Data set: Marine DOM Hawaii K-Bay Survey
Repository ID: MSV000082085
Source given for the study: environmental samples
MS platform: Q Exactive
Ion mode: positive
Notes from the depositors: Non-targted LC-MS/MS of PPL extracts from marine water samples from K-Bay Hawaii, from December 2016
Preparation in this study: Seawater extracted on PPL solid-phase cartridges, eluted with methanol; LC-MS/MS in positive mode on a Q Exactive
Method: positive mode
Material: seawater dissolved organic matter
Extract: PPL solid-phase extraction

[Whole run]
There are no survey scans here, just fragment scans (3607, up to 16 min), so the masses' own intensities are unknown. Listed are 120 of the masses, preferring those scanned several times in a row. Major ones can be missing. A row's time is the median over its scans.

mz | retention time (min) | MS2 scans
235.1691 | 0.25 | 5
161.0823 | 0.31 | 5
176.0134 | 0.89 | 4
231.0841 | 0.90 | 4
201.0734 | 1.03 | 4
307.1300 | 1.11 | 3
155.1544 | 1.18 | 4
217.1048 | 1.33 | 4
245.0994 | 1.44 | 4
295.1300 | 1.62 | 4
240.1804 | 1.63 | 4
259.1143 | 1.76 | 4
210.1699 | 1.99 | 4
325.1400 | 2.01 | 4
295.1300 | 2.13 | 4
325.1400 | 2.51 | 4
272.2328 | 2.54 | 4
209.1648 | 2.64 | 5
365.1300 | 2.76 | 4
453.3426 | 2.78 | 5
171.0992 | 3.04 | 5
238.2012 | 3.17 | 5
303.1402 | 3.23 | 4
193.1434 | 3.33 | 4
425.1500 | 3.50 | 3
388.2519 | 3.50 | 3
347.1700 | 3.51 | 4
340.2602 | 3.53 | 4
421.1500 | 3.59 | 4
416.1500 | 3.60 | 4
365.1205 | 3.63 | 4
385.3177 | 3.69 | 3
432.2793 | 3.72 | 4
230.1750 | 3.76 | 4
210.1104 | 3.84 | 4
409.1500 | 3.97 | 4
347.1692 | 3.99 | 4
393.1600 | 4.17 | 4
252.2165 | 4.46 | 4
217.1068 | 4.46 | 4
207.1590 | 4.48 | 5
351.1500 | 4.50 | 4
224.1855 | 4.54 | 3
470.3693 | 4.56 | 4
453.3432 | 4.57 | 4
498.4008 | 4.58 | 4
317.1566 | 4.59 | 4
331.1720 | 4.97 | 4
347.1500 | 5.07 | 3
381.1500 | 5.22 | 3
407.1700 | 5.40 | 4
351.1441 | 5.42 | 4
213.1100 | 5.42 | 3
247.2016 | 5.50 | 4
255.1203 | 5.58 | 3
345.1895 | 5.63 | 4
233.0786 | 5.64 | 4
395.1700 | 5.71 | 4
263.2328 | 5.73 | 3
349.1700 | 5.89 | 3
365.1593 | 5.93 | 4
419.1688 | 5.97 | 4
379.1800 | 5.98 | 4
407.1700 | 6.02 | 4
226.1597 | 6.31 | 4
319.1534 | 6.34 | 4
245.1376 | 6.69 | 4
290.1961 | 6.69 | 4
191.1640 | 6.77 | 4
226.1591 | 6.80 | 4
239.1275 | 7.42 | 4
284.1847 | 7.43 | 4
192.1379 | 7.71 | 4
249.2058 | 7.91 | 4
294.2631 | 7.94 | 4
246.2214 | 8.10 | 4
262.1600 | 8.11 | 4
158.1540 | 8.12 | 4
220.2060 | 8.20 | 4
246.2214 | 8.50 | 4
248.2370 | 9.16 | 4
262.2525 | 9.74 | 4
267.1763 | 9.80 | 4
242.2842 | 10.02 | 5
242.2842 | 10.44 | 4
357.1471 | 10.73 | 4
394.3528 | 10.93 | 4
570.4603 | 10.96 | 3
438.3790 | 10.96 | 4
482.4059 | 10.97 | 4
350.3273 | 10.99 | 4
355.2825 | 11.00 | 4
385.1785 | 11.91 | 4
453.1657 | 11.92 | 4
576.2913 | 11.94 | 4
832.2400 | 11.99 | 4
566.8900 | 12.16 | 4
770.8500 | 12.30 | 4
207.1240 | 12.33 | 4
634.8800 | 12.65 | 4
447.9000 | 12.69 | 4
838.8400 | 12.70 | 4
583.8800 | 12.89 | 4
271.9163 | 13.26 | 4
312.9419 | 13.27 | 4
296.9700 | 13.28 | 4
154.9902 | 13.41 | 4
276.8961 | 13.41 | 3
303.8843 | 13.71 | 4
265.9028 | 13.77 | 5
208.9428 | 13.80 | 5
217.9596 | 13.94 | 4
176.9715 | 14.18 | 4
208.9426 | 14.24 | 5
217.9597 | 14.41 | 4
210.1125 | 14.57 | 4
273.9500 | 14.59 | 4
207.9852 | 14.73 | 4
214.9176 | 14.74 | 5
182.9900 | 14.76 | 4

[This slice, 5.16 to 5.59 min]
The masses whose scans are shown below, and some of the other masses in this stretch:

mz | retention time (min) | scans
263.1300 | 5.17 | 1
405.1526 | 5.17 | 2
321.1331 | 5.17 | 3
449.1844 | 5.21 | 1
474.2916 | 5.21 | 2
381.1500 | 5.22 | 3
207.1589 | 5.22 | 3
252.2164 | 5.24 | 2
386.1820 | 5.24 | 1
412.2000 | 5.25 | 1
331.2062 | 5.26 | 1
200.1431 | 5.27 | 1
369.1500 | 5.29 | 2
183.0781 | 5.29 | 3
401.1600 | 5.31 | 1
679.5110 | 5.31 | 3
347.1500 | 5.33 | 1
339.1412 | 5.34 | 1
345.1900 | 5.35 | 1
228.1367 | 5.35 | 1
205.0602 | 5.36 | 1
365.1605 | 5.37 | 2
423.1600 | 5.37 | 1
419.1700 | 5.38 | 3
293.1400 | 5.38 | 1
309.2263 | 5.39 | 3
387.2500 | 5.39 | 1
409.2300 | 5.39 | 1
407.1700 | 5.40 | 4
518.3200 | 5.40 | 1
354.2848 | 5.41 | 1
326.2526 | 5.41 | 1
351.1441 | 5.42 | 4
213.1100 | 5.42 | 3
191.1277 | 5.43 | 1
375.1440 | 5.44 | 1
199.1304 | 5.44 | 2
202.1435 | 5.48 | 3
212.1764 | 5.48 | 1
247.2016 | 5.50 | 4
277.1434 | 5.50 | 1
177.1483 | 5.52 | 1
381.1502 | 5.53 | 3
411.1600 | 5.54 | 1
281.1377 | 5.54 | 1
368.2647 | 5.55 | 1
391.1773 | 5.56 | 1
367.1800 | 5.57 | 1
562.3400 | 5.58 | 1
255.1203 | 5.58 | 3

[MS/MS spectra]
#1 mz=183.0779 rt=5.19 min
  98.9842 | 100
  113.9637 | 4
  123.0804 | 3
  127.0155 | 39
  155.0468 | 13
C6H15O4P, seen as [M+H]+; assigned to Triethyl phosphate, CCOP(=O)(OCC)OCC. Class: Organic phosphoric acids and derivatives.
Annotated peaks: 98.9842: H4O4P+ (loss of C6H12) | 127.0155: C2H8O4P+ (loss of C4H8) | 155.0468: C4H12O4P+ (loss of C2H4)
Possible structures for C6H15O4P [M+H]+ (probability): Triethyl phosphate, CCOP(=O)(OCC)OCC 98% | not listed 2%

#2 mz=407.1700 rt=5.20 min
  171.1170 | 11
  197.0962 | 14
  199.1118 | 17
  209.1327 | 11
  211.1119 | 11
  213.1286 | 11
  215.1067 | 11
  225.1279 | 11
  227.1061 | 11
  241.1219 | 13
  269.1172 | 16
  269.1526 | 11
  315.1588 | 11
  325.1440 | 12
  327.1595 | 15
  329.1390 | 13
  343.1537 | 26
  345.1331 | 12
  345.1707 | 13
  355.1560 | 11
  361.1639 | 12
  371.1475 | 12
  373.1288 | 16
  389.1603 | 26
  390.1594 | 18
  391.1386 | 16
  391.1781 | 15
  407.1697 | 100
C21H27O8+; most likely C21H26O8 as [M+H]+. No structure assigned.
Annotated peaks: 171.1170: C13H15+ | 197.0962: C14H13O+ | 199.1118: C14H15O+ | 209.1327: C16H17+ | 211.1119: C15H15O+ | 213.1286: C15H17O+ | 215.1067: C14H15O2+ | 225.1279: C16H17O+ | 227.1061: C15H15O2+ | 241.1219: C16H17O2+ | 269.1172: C17H17O3+ | 269.1526: C18H21O2+ | 315.1588: C19H23O4+ (loss of C2H4O4) | 325.1440: C20H21O4+ | 327.1595: C20H23O4+ (loss of CH4O4) | 329.1390: C19H21O5+ (loss of C2H6O3) | 343.1537: C20H23O5+ (loss of CH2O2 + H2O) | 345.1331: C19H21O6+ (loss of C2H6O2) | 345.1707: C20H25O5+ (loss of CH2O3) | 361.1639: C20H25O6+ (loss of CH2O2) | 371.1475: C21H23O6+ (loss of 2 H2O) | 373.1288: C20H21O7+ | 389.1603: C21H25O7+ (loss of H2O) | 391.1386: C20H23O8+ (loss of CH4) | 407.1697: C21H27O8+ precursor
Possible structures for C21H26O8 [M+H]+ (probability): CC1=CC(=O)C(O)C2(C)C1CC1OC(=O)CC3(O)C4(C)OCC13C2C(=CO)C4O 4% | Ailantinol A, COC(=O)C(C)C1CC(=O)OC2CC3C(C)=CC(=O)C(O)C3(C)C3C(=O)OCC213 4% | C=C1C(O)C2(O)OCC34C(CC5C(C)=CC(=O)C(O)C5(C)C23)OC(=O)C(OC)C14 3% | not listed 89%

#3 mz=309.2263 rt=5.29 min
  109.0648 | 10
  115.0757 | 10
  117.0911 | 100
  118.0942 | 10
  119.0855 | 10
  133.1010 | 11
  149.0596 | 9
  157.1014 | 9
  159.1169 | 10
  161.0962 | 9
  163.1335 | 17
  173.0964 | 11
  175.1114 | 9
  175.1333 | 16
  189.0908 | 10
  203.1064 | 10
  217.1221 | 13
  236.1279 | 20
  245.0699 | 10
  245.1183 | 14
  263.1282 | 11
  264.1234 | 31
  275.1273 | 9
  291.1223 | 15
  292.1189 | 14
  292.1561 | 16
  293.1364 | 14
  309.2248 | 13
C15H33O6+; most likely C15H32O6 as [M+H]+. No structure assigned.

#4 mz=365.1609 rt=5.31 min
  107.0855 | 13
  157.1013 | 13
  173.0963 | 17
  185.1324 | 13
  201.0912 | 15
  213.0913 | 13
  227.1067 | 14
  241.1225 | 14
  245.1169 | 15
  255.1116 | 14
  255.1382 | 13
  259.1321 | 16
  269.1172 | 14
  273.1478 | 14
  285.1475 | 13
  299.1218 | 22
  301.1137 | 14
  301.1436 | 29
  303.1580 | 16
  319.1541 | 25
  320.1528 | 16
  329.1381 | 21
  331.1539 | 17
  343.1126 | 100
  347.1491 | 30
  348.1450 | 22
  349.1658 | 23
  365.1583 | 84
Ion formula probably C19H25O7+.
Annotated peaks: 107.0855: C8H11+ | 157.1013: C12H13+ | 173.0963: C12H13O+ | 185.1324: C14H17+ | 201.0912: C13H13O2+ | 213.0913: C14H13O2+ | 227.1067: C15H15O2+ | 241.1225: C16H17O2+ | 245.1169: C15H17O3+ | 255.1382: C17H19O2+ | 259.1321: C16H19O3+ | 269.1172: C17H17O3+ | 273.1478: C17H21O3+ (loss of C2H4O4) | 285.1475: C18H21O3+ (loss of CH4O4) | 301.1436: C18H21O4+ (loss of CH2O2 + H2O) | 303.1580: C18H23O4+ (loss of CH2O3) | 319.1541: C18H23O5+ (loss of CH2O2) | 329.1381: C19H21O5+ (loss of 2 H2O) | 347.1491: C19H23O6+ (loss of H2O) | 365.1583: C19H25O7+ precursor

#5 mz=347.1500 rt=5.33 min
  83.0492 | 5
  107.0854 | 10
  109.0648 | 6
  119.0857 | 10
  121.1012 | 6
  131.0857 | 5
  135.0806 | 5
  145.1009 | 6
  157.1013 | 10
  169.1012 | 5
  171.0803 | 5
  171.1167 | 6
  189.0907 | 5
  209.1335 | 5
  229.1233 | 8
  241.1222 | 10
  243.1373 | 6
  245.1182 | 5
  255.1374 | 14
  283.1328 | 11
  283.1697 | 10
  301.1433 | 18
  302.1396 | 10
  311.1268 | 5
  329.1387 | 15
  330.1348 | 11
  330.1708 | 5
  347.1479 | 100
Reads as calcium adduct ion (CaC16H28O4Na+).

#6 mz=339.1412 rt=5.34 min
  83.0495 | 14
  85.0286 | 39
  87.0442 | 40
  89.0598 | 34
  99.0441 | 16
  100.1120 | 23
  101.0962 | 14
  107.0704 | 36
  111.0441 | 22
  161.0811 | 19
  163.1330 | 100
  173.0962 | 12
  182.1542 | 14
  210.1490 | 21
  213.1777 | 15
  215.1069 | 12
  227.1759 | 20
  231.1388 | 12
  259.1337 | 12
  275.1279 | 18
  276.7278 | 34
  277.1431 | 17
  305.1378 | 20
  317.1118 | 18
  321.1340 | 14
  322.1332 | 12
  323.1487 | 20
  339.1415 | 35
Ion formula probably C17H23O7+. A better scan would help confirm this.
Annotated peaks: 83.0495: C5H7O+ | 85.0286: C4H5O2+ | 87.0442: C4H7O2+ | 89.0598: C4H9O2+ | 99.0441: C5H7O2+ | 101.0962: C6H13O+ | 107.0704: C4H11O3+ | 111.0441: C6H7O2+ | 161.0811: C7H13O4+ | 173.0962: C12H13O+ | 215.1069: C14H15O2+ | 231.1388: C15H19O2+ | 259.1337: C16H19O3+ (loss of CH4O4) | 275.1279: C16H19O4+ (loss of CH2O2 + H2O) | 277.1431: C16H21O4+ (loss of CH2O3) | 321.1340: C17H21O6+ (loss of H2O) | 339.1415: C17H23O7+ precursor

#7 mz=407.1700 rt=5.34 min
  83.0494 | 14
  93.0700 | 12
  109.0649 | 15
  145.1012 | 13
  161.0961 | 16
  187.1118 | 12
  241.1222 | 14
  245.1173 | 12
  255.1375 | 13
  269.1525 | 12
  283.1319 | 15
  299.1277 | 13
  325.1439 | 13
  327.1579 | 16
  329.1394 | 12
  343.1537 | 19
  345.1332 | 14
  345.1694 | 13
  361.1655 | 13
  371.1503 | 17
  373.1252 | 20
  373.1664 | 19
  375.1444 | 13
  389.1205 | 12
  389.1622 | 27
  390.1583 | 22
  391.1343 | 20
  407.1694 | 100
C21H27O8+; most likely C21H26O8 as [M+H]+. No structure assigned.
Annotated peaks: 83.0494: C5H7O+ | 93.0700: C7H9+ | 109.0649: C7H9O+ | 145.1012: C11H13+ | 161.0961: C11H13O+ | 187.1118: C13H15O+ | 241.1222: C16H17O2+ | 245.1173: C15H17O3+ | 255.1375: C17H19O2+ | 269.1525: C18H21O2+ | 283.1319: C18H19O3+ | 299.1277: C18H19O4+ | 325.1439: C20H21O4+ | 327.1579: C20H23O4+ (loss of CH4O4) | 329.1394: C19H21O5+ (loss of C2H6O3) | 343.1537: C20H23O5+ (loss of CH2O2 + H2O) | 345.1332: C19H21O6+ (loss of C2H6O2) | 345.1694: C20H25O5+ (loss of CH2O3) | 361.1655: C20H25O6+ (loss of CH2O2) | 371.1503: C21H23O6+ (loss of 2 H2O) | 375.1444: C20H23O7+ (loss of CH4O) | 389.1622: C21H25O7+ (loss of H2O) | 407.1694: C21H27O8+ precursor
Possible structures for C21H26O8 [M+H]+ (probability): Ailantinol A, COC(=O)C(C)C1CC(=O)OC2CC3C(C)=CC(=O)C(O)C3(C)C3C(=O)OCC213 6% | C=C1C(O)C2(O)OCC34C(CC5C(C)=CC(=O)C(O)C5(C)C23)OC(=O)C(OC)C14 5% | not listed 89%

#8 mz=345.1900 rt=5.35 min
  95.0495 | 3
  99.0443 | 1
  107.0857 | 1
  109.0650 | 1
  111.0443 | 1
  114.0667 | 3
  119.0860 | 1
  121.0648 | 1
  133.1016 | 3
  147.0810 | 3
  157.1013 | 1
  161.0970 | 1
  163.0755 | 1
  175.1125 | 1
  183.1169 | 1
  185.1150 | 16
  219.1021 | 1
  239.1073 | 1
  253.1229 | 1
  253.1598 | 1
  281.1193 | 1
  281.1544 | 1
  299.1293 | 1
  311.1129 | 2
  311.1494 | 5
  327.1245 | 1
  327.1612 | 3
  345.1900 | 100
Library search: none. Formula: undetermined. By mass alone: 157.1013 C12H13+, 133.1016 C10H13+, 119.0860 C9H11+, 107.0857 C8H11+.

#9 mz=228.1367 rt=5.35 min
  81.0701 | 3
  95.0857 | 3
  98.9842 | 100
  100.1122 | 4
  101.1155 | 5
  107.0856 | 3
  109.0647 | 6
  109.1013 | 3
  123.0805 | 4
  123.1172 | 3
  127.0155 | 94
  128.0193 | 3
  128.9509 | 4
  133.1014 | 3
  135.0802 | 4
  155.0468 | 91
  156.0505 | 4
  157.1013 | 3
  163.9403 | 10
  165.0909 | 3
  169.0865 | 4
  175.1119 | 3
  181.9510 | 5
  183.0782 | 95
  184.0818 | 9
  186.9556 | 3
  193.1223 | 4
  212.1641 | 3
C8H23NO4P+; most likely C8H19O4P as [M+NH4]+. No structure assigned. Class: Organic phosphoric acids and derivatives.
Annotated peaks: 98.9842: H4O4P+ | 109.0647: C7H9O+ | 127.0155: C2H8O4P+ | 155.0468: C4H12O4P+ (loss of C4H11N) | 183.0782: C6H16O4P+ (loss of C2H7N)
Possible structures for C8H19O4P [M+NH4]+ (probability): butyl diethyl phosphate, CCCCOP(=O)(OCC)OCC 40% | diethyl 2-methylpropyl phosphate, CCOP(=O)(OCC)OCC(C)C 3% | not listed 57%

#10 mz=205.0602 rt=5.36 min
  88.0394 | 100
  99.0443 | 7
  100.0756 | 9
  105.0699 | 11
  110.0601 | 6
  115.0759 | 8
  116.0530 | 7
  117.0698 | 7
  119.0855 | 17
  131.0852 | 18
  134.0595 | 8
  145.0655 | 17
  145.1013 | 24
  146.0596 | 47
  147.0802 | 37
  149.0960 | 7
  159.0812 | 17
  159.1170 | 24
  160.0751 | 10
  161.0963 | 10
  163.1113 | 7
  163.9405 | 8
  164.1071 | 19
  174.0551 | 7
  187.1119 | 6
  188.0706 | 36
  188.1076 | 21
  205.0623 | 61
Elutes with scan 1, and the two masses fit one molecule, C6H15O4P, as [M+H]+ there and [M+Na]+ here. From this scan alone: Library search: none. Formula: undetermined. By mass alone: 105.0699 C8H9+, 88.0394 C3H6NO2+.

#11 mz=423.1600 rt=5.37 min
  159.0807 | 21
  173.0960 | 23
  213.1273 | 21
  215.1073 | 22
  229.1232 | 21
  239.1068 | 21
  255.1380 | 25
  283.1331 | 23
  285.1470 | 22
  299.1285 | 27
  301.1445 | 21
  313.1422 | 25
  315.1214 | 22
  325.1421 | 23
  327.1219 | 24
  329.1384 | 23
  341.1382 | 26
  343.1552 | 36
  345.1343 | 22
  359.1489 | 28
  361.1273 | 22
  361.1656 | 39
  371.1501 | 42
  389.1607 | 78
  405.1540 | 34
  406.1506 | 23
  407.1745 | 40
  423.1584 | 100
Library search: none. Formula: undetermined.

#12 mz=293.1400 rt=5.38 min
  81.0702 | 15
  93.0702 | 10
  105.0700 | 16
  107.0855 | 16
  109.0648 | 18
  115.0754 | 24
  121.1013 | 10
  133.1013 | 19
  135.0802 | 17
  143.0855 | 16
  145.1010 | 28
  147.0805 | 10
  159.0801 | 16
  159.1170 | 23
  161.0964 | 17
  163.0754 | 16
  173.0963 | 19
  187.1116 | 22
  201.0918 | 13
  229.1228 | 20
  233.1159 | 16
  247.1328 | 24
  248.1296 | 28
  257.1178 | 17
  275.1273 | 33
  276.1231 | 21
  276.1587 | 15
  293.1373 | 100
Ion formula probably C16H21O5+. A better scan would help confirm this.
Annotated peaks: 81.0702: C6H9+ | 93.0702: C7H9+ | 105.0700: C8H9+ | 107.0855: C8H11+ | 109.0648: C7H9O+ | 115.0754: C6H11O2+ | 121.1013: C9H13+ | 133.1013: C10H13+ | 135.0802: C9H11O+ | 143.0855: C11H11+ | 145.1010: C11H13+ | 147.0805: C10H11O+ | 159.0801: C11H11O+ | 159.1170: C12H15+ | 161.0964: C11H13O+ | 163.0754: C10H11O2+ | 173.0963: C12H13O+ | 187.1116: C13H15O+ | 201.0918: C13H13O2+ (loss of C3H8O3) | 229.1228: C15H17O2+ (loss of CH2O2 + H2O) | 233.1159: C14H17O3+ (loss of C2H4O2) | 247.1328: C15H19O3+ (loss of CH2O2) | 257.1178: C16H17O3+ (loss of 2 H2O) | 275.1273: C16H19O4+ (loss of H2O) | 293.1373: C16H21O5+ precursor
Possible structures for C16H20O5 [M+H]+ (probability): CC1C2(C)C(=O)OCC2(C)C23CC4OC4(C)C12CC(=O)O3 13% | CC12OC3C4(C)C(=O)CCC4(C)C4(CC1O)OC(=O)CC324 6% | not listed 81%

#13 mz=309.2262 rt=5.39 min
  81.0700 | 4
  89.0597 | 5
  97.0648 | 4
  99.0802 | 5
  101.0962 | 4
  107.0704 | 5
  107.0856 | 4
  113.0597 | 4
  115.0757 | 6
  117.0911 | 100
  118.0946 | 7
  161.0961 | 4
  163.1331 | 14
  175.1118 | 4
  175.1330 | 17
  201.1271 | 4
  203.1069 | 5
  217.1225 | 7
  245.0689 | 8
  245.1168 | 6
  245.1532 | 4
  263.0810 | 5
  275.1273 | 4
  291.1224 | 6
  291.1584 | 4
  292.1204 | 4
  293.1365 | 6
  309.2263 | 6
Tentatively PPG (5), CC(O)COC(C)COC(C)COC(C)COC(C)CO or a related isomer (C15H32O6, [M+H]+).
Annotated peaks: 81.0700: C6H9+ | 89.0597: C4H9O2+ | 97.0648: C6H9O+ | 99.0802: C6H11O+ | 107.0704: C4H11O3+ | 107.0856: C8H11+ | 115.0757: C6H11O2+ | 117.0911: C6H13O2+ | 163.1331: C8H19O3+ | 175.1330: C9H19O3+ | 309.2263: C15H33O6+ precursor
Possible structures for C15H32O6 [M+H]+ (probability): PPG (5), CC(O)COC(C)COC(C)COC(C)COC(C)CO 43% | not listed 57%

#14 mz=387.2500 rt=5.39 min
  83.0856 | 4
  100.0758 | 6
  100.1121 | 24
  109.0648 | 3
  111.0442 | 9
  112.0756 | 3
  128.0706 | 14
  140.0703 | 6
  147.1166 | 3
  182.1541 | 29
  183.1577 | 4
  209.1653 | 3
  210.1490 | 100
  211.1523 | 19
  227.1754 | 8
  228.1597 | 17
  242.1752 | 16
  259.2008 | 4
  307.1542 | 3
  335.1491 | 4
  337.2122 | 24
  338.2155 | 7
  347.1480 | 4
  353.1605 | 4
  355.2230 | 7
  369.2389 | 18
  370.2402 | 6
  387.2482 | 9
C19H35N2O6+; most likely C19H34N2O6 as [M+H]+. No structure assigned.
Annotated peaks: 100.0758: C5H10NO+ | 100.1121: C6H14N+ | 111.0442: C6H7O2+ | 128.0706: C6H10NO2+ | 140.0703: C7H10NO2+ | 182.1541: C11H20NO+ | 210.1490: C12H20NO2+ | 227.1754: C12H23N2O2+ | 228.1597: C12H22NO3+ | 242.1752: C13H24NO3+ | 259.2008: C13H27N2O3+ | 337.2122: C18H29N2O4+ | 355.2230: C18H31N2O5+ (loss of CH4O) | 369.2389: C19H33N2O5+ (loss of H2O) | 387.2482: C19H35N2O6+ precursor

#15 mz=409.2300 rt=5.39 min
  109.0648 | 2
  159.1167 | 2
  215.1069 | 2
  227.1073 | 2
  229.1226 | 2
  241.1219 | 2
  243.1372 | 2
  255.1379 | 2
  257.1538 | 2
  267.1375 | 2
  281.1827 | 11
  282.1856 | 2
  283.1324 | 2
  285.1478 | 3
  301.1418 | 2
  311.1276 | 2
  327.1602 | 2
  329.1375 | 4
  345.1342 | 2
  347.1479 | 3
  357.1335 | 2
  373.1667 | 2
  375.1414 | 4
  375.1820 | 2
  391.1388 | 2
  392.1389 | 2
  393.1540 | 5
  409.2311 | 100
Comes out with scan 14, and the two masses fit one molecule, C19H34N2O6, as [M+H]+ there and [M+Na]+ here. The ion is then C19H34N2NaO6+.
Annotated peaks: 109.0648: C7H9O+ | 159.1167: C12H15+ | 215.1069: C14H15O2+ | 241.1219: C16H17O2+ | 255.1379: C17H19O2+ | 257.1538: C17H21O2+ | 267.1375: C18H19O2+ | 281.1827: C13H26N2NaO3+ | 409.2311: C19H34N2NaO6+ precursor

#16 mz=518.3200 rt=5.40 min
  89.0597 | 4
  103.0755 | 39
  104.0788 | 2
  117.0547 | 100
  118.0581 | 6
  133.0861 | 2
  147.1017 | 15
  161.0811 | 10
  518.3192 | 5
Tentatively COCCOCCOCCOCCOCCOCCOCCOCCOCCOCC(=O)OC (C22H44O12, [M+NH4]+).
Annotated peaks: 89.0597: C4H9O2+ | 103.0755: C5H11O2+ | 117.0547: C5H9O3+ | 147.1017: C7H15O3+ | 161.0811: C7H13O4+ | 518.3192: C22H48NO12+ precursor
Possible structures for C22H44O12 [M+NH4]+ (probability): COCCOCCOCCOCCOCCOCCOCCOCCOCCOCC(=O)OC 64% | COCCOCCOCCOCCOCCOCCOCCOCCOCCOCCC(=O)O 14% | not listed 22%

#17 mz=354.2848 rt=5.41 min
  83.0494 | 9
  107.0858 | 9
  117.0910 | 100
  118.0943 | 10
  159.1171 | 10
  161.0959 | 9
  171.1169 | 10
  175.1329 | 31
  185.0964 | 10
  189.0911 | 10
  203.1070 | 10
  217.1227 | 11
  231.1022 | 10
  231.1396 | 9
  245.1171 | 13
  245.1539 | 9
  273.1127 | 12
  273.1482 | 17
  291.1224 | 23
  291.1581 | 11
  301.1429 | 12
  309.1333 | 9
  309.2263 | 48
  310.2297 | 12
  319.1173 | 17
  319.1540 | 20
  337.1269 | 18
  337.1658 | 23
Ion formula probably C17H40NO6+. A better scan would help confirm this.

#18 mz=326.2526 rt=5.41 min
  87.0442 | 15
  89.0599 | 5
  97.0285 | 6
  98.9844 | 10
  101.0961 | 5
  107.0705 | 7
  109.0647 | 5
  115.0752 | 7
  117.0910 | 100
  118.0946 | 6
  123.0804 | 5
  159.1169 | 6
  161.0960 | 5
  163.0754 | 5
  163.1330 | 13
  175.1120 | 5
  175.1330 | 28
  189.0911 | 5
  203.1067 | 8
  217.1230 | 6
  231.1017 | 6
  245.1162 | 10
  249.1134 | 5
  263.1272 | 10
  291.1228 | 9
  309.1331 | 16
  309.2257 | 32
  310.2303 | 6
Elutes with scan 13, and the two masses fit one molecule, C15H32O6, as [M+H]+ there and [M+NH4]+ here. The ion is then C15H36NO6+.
Annotated peaks: 87.0442: C4H7O2+ | 89.0599: C4H9O2+ | 97.0285: C5H5O2+ | 101.0961: C6H13O+ | 107.0705: C4H11O3+ | 109.0647: C7H9O+ | 115.0752: C6H11O2+ | 117.0910: C6H13O2+ | 123.0804: C8H11O+ | 159.1169: C12H15+ | 161.0960: C11H13O+ | 163.1330: C8H19O3+ | 175.1120: C12H15O+ | 175.1330: C9H19O3+ | 309.2257: C15H33O6+ (loss of NH3)

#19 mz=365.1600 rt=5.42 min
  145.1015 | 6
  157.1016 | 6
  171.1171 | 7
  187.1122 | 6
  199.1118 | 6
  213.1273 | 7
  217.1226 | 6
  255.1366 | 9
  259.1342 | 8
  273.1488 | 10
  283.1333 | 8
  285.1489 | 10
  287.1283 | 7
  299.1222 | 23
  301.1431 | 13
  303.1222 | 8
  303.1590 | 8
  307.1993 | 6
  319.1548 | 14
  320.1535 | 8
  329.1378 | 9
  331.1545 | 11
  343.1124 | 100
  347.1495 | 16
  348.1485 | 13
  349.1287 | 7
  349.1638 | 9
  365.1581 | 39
C19H25O7+; most likely C19H24O7 as [M+H]+. No structure assigned.

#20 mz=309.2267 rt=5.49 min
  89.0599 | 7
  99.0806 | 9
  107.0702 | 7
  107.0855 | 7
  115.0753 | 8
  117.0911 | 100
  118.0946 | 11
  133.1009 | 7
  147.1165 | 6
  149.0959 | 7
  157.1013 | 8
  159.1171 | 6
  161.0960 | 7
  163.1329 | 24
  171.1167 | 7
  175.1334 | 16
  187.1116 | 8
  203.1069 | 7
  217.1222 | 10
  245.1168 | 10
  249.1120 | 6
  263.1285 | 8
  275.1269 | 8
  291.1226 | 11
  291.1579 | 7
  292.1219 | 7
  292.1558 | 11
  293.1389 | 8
Ion formula probably C15H33O6+.
Annotated peaks: 89.0599: C4H9O2+ | 99.0806: C6H11O+ | 107.0702: C4H11O3+ | 107.0855: C8H11+ | 115.0753: C6H11O2+ | 117.0911: C6H13O2+ | 133.1009: C10H13+ | 147.1165: C11H15+ | 149.0959: C10H13O+ | 157.1013: C12H13+ | 159.1171: C12H15+ | 161.0960: C11H13O+ | 163.1329: C8H19O3+ | 175.1334: C9H19O3+
Possible structures for C15H32O6 [M+H]+ (probability): PPG (5), CC(O)COC(C)COC(C)COC(C)COC(C)CO 34% | CC(O)COCC(C)OC(C)COCC(C)OC(C)CO 4% | CC(O)COC(C)COCC(C)OCC(C)OCC(C)O 3% | not listed 59%

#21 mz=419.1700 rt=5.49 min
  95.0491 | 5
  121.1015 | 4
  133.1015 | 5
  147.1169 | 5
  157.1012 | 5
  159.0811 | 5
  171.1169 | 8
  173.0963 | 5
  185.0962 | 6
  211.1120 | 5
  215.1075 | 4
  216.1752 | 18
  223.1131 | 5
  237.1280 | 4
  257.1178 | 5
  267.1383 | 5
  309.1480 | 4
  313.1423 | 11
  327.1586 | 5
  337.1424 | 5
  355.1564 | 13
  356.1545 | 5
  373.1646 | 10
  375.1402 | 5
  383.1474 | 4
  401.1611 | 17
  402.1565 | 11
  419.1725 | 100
Ion formula probably C22H27O8+.
Annotated peaks: 95.0491: C6H7O+ | 121.1015: C9H13+ | 133.1015: C10H13+ | 147.1169: C11H15+ | 157.1012: C12H13+ | 159.0811: C11H11O+ | 171.1169: C13H15+ | 173.0963: C12H13O+ | 185.0962: C13H13O+ | 211.1120: C15H15O+ | 215.1075: C14H15O2+ | 223.1131: C16H15O+ | 237.1280: C17H17O+ | 257.1178: C16H17O3+ | 267.1383: C18H19O2+ | 309.1480: C20H21O3+ | 313.1423: C19H21O4+ | 327.1586: C20H23O4+ (loss of C2H4O4) | 337.1424: C21H21O4+ | 355.1564: C21H23O5+ (loss of CH2O2 + H2O) | 373.1646: C21H25O6+ (loss of CH2O2) | 383.1474: C22H23O6+ (loss of 2 H2O) | 401.1611: C22H25O7+ (loss of H2O) | 419.1725: C22H27O8+ precursor

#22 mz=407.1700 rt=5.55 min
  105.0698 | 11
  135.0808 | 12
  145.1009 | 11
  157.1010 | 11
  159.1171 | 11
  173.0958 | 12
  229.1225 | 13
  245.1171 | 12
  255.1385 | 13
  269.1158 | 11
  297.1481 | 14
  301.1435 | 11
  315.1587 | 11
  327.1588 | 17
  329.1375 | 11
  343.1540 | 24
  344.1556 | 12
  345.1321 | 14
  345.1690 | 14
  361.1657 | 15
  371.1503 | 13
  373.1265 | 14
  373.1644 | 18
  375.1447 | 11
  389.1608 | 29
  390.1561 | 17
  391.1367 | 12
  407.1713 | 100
C21H27O8+; most likely C21H26O8 as [M+H]+. No structure assigned.
Annotated peaks: 105.0698: C8H9+ | 135.0808: C9H11O+ | 145.1009: C11H13+ | 157.1010: C12H13+ | 159.1171: C12H15+ | 173.0958: C12H13O+ | 229.1225: C15H17O2+ | 245.1171: C15H17O3+ | 255.1385: C17H19O2+ | 269.1158: C17H17O3+ | 297.1481: C19H21O3+ | 301.1435: C18H21O4+ | 315.1587: C19H23O4+ (loss of C2H4O4) | 327.1588: C20H23O4+ (loss of CH4O4) | 329.1375: C19H21O5+ (loss of C2H6O3) | 343.1540: C20H23O5+ (loss of CH2O2 + H2O) | 345.1321: C19H21O6+ (loss of C2H6O2) | 345.1690: C20H25O5+ (loss of CH2O3) | 361.1657: C20H25O6+ (loss of CH2O2) | 371.1503: C21H23O6+ (loss of 2 H2O) | 373.1265: C20H21O7+ | 375.1447: C20H23O7+ (loss of CH4O) | 389.1608: C21H25O7+ (loss of H2O) | 391.1367: C20H23O8+ (loss of CH4) | 407.1713: C21H27O8+ precursor

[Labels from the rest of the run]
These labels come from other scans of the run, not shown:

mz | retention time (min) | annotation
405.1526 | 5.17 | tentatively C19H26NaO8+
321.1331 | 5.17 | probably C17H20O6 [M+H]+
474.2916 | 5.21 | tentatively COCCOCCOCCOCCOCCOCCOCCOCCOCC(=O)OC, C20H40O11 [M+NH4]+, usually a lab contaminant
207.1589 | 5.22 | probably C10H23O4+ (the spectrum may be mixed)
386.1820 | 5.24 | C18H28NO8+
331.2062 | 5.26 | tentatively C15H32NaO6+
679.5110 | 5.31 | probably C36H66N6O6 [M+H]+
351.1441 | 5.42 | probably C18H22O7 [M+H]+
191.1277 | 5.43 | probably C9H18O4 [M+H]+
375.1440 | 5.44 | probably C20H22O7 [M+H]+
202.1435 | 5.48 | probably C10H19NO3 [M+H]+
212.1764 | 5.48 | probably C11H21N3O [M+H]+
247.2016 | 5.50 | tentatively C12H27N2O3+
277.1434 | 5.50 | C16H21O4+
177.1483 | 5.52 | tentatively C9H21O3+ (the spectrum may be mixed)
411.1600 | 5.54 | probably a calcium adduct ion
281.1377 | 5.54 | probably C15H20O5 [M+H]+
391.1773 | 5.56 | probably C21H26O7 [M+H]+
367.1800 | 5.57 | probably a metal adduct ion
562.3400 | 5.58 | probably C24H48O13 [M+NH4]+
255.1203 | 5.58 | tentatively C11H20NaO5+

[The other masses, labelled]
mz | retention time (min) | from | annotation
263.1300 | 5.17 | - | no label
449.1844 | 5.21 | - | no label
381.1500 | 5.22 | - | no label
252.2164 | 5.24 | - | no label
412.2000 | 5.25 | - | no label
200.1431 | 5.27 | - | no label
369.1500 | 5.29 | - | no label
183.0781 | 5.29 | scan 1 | Triethyl phosphate, C6H15O4P [M+H]+, usually a lab contaminant
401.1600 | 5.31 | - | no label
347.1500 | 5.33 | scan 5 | probably a calcium adduct ion
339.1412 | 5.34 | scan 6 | tentatively C17H23O7+
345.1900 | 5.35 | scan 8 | no label
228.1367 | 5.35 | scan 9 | probably C8H19O4P [M+NH4]+
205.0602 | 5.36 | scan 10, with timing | probably [M+Na]+ of the molecule that gives 183.0781 (Triethyl phosphate), usually a lab contaminant
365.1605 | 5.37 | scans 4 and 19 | probably C19H24O7 [M+H]+
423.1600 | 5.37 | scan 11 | no label
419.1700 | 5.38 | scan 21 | tentatively C22H27O8+
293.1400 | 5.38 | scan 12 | tentatively C16H21O5+
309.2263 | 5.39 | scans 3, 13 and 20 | tentatively PPG (5) or an isomer, C15H32O6 [M+H]+, usually a lab contaminant
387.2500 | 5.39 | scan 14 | probably C19H34N2O6 [M+H]+
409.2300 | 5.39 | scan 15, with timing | probably [M+Na]+ of the molecule that gives 387.2500 (C19H34N2O6)
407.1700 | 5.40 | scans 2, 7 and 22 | probably C21H26O8 [M+H]+
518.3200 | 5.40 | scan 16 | tentatively COCCOCCOCCOCCOCCOCCOCCOCCOCCOCC(=O)OC, C22H44O12 [M+NH4]+, usually a lab contaminant
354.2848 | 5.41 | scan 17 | tentatively C17H40NO6+
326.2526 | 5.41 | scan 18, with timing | probably [M+NH4]+ of the molecule that gives 309.2263 (tentatively PPG (5) or an isomer), usually a lab contaminant
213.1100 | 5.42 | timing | probably [M+Na]+ of the molecule that gives 191.1277 (C9H18O4)
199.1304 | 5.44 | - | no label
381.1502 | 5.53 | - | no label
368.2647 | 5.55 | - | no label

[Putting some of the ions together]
- At 5.29 min, 2 masses probably come from one molecule, Triethyl phosphate (C6H15O4P), usually a lab contaminant: 183.0781 [M+H]+ and 205.0602 [M+Na]+.
- At 5.39 min, 2 masses probably come from one molecule, tentatively PPG (5) or an isomer (C15H32O6), usually a lab contaminant: 309.2263 [M+H]+ and 326.2526 [M+NH4]+.
- At 5.39 min, 2 masses probably come from one molecule, C19H34N2O6: 387.2500 [M+H]+ and 409.2300 [M+Na]+.
- At 5.43 min, 2 masses probably come from one molecule, C9H18O4: 191.1277 [M+H]+ and 213.1100 [M+Na]+.